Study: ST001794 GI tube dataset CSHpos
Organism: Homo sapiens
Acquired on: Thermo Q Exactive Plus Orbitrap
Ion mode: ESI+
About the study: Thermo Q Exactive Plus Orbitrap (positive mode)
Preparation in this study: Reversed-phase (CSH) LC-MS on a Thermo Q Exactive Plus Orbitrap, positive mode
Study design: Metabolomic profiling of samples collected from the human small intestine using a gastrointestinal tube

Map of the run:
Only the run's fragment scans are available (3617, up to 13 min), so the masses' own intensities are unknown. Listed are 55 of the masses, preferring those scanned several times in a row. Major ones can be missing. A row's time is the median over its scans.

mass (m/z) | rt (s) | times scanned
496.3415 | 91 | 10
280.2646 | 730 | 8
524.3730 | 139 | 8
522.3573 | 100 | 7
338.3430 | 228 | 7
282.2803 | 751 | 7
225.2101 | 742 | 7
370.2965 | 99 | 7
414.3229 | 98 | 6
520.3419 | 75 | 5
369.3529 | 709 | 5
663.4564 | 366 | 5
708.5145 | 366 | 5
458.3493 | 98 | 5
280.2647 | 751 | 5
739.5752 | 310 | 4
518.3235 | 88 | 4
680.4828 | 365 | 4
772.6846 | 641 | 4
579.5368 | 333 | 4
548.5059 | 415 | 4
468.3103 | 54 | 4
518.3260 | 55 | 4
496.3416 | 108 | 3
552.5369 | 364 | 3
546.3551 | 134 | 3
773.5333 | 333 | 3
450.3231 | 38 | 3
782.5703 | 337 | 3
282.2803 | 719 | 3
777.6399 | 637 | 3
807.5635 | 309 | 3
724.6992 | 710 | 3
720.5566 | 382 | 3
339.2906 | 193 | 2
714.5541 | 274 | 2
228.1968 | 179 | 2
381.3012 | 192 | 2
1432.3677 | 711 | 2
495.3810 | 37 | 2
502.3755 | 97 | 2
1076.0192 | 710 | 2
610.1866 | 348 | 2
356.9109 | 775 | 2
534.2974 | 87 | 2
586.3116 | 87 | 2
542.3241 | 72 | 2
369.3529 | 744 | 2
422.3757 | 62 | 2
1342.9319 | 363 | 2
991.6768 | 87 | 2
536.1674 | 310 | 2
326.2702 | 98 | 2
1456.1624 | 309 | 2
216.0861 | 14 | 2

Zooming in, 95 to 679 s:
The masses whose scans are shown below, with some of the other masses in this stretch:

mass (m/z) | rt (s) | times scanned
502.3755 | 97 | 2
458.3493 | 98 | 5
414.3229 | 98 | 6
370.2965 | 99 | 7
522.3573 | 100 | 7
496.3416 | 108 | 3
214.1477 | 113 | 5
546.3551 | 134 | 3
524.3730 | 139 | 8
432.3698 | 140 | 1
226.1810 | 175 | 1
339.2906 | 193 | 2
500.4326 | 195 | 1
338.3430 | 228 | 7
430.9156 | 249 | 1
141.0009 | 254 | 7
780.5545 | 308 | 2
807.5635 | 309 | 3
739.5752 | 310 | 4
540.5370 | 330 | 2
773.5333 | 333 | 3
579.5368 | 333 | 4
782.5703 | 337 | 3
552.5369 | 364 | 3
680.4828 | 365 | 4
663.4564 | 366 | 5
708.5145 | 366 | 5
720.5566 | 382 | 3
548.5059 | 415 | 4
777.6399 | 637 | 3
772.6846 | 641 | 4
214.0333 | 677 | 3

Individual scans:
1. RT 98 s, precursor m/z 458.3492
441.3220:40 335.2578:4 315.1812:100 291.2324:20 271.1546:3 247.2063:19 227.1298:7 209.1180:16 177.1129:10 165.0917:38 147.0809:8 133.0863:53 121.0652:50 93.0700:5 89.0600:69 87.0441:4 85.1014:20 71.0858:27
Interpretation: Likely formula C25H44O6 ([M+NH4]+, ion C25H48NO6+). (p = 1.00). Class: Benzene and substituted derivatives.
Structure candidates for C25H44O6 [M+NH4]+, most likely first: 0.28 CCCCCCC(C)(C)c1ccc(OCCOCCOCCOCCOCCO)cc1; 0.14 CCCCCCCCCc1ccc(OCCOCCOCCOCCOCCO)cc1; 0.58 something else
Peak formulas, by exact mass: 441.3220 C25H45O6+ (loss of NH3); 315.1812 C16H27O6+; 247.2063 C17H27O+; 209.1180 C12H17O3+; 165.0917 C10H13O2+; 147.0809 C10H11O+; 121.0652 C8H9O+; 93.0700 C7H9+; 85.1014 C6H13+; 71.0858 C5H11+

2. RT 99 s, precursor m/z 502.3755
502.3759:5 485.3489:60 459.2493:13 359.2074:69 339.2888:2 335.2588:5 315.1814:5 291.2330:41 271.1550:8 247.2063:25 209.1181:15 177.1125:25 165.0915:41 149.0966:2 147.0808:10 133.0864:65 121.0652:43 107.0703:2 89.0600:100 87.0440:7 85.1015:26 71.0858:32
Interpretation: Likely formula C27H48O7 ([M+NH4]+, ion C27H52NO7+). (p = 0.99). Class: Benzene and substituted derivatives.
Structure candidates for C27H48O7 [M+NH4]+, most likely first: 0.21 CCCCCCC(C)(C)c1ccc(OCCOCCOCCOCCOCCOCCO)cc1; 0.14 CCCCCCCCCc1ccc(OCCOCCOCCOCCOCCOCCO)cc1; 0.65 something else
Peak formulas, by exact mass: 502.3759 precursor; 485.3489 C27H49O7+ (loss of NH3); 359.2074 C18H31O7+; 315.1814 C16H27O6+; 271.1550 C14H23O5+; 247.2063 C17H27O+; 209.1181 C12H17O3+; 165.0915 C10H13O2+; 147.0808 C10H11O+; 121.0652 C8H9O+; 87.0440 C4H7O2+; 85.1015 C6H13+; 71.0858 C5H11+

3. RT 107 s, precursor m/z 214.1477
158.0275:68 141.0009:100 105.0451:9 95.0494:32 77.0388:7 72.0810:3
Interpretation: No annotation.

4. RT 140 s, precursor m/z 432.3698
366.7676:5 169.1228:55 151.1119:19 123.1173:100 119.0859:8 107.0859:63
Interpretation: Best formula C24H46O5 as [M+NH4]+; not identified further.
Peak formulas, by exact mass: 169.1228 C10H17O2+; 151.1119 C10H15O+; 123.1173 C9H15+; 119.0859 C9H11+; 107.0859 C8H11+

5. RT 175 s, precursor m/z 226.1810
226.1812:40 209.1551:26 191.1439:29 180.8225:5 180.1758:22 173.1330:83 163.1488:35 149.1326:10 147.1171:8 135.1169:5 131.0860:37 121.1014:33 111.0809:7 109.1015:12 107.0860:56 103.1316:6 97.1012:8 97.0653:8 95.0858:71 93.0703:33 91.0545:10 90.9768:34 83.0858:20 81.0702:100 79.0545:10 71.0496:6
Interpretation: Composition C13H24NO2+; not identified further. (p = 1.00).
Peak formulas, by exact mass: 226.1812 precursor; 209.1551 C13H21O2+ (loss of NH3); 191.1439 C13H19O+ (loss of H2O + NH3); 180.1758 C12H22N+ (loss of CH2O2); 173.1330 C13H17+ (loss of 2 H2O + NH3); 163.1488 C12H19+ (loss of CH5NO2); 149.1326 C11H17+ (loss of C2H7NO2); 147.1171 C11H15+; 135.1169 C10H15+ (loss of C3H9NO2); 131.0860 C10H11+; 121.1014 C9H13+; 111.0809 C7H11O+; 109.1015 C8H13+; 107.0860 C8H11+; 97.1012 C7H13+; 97.0653 C6H9O+; 95.0858 C7H11+; 93.0703 C7H9+; 91.0545 C7H7+; 83.0858 C6H11+; 81.0702 C6H9+; 79.0545 C6H7+; 71.0496 C4H7O+

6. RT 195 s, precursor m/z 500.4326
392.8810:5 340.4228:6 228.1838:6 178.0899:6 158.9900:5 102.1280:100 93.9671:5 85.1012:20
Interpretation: Candidate ion formulas, none certain: C29H58NO5+, score 0.77. Small ions: 102.1280 C6H16N+, 85.1012 C6H13+.

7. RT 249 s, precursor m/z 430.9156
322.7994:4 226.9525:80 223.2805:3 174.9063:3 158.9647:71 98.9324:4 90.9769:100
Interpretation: Reads as salt cluster ion. (p = 0.84)

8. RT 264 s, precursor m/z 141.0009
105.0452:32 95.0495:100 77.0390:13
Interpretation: Composition C6H5O2S+; not identified further. Some main peaks are unassigned, so the spectrum may be mixed.

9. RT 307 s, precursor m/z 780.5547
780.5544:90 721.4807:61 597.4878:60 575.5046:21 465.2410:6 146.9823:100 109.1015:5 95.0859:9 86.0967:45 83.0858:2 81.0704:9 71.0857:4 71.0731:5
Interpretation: Likely formula C42H80NO8P ([M+Na]+, ion C42H80NNaO8P+). (p = 0.98). Class: Glycerophospholipids.
Peak formulas, by exact mass: 780.5544 precursor; 721.4807 C39H71NaO8P+ (loss of C3H9N); 146.9823 C2H5NaO4P+; 109.1015 C8H13+; 95.0859 C7H11+; 86.0967 C5H12N+; 81.0704 C6H9+; 71.0857 C5H11+

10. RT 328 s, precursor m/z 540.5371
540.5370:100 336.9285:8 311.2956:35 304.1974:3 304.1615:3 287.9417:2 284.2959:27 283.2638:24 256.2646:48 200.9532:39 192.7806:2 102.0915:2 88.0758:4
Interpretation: Composition C34H70NO3+; not identified further. A better scan would help confirm this. (p = 0.97).
Peak formulas, by exact mass: 540.5370 precursor; 311.2956 C20H39O2+; 284.2959 C18H38NO+; 283.2638 C18H35O2+; 256.2646 C16H34NO+; 102.0915 C5H12NO+; 88.0758 C4H10NO+

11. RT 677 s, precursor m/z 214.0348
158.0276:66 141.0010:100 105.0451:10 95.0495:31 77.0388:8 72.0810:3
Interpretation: No annotation.

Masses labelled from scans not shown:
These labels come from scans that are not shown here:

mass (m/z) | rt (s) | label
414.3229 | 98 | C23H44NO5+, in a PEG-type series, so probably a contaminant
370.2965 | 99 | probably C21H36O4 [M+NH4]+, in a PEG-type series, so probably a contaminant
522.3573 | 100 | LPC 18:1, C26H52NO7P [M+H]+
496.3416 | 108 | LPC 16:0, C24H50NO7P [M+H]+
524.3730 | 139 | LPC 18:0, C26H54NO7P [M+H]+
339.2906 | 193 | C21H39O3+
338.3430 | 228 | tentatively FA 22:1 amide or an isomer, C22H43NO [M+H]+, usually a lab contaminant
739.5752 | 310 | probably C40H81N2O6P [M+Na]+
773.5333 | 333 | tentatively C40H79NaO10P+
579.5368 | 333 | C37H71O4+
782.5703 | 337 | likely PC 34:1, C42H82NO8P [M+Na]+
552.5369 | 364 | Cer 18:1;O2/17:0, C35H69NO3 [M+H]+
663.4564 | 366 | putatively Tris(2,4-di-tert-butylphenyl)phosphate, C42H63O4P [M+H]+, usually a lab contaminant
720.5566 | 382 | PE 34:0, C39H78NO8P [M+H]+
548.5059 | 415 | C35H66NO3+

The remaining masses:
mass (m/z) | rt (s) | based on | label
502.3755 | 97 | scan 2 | probably C27H48O7 [M+NH4]+, in a PEG-type series, so probably a contaminant
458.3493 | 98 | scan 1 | probably C25H44O6 [M+NH4]+, in a PEG-type series, so probably a contaminant
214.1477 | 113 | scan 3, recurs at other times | no label (perhaps background, or a peak's tail)
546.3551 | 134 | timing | probably [M+Na]+ of the molecule that gives 524.3730 (LPC 18:0)
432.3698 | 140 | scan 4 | probably C24H46O5 [M+NH4]+
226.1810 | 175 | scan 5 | C13H24NO2+
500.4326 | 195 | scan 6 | no label
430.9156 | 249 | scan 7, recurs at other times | probably a salt cluster ion (perhaps background, or a peak's tail)
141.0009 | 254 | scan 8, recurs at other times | probably C6H5O2S+ (the spectrum may be mixed) (perhaps background, or a peak's tail)
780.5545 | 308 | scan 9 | probably C42H80NO8P [M+Na]+
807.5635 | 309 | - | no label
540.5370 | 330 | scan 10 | probably C34H70NO3+
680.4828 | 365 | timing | probably [M+NH4]+ of the molecule that gives 663.4564 (putatively Tris(2,4-di-tert-butylphenyl)phosphate), usually a lab contaminant
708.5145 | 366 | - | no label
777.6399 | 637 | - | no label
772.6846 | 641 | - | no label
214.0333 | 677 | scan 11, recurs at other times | no label (perhaps background, or a peak's tail)

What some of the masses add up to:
- At 139 s, 2 masses probably come from one molecule, LPC 18:0 (C26H54NO7P): 524.3730 [M+H]+ and 546.3551 [M+Na]+.
- At 366 s, 2 masses probably come from one molecule, putatively Tris(2,4-di-tert-butylphenyl)phosphate (C42H63O4P), usually a lab contaminant: 663.4564 [M+H]+ and 680.4828 [M+NH4]+.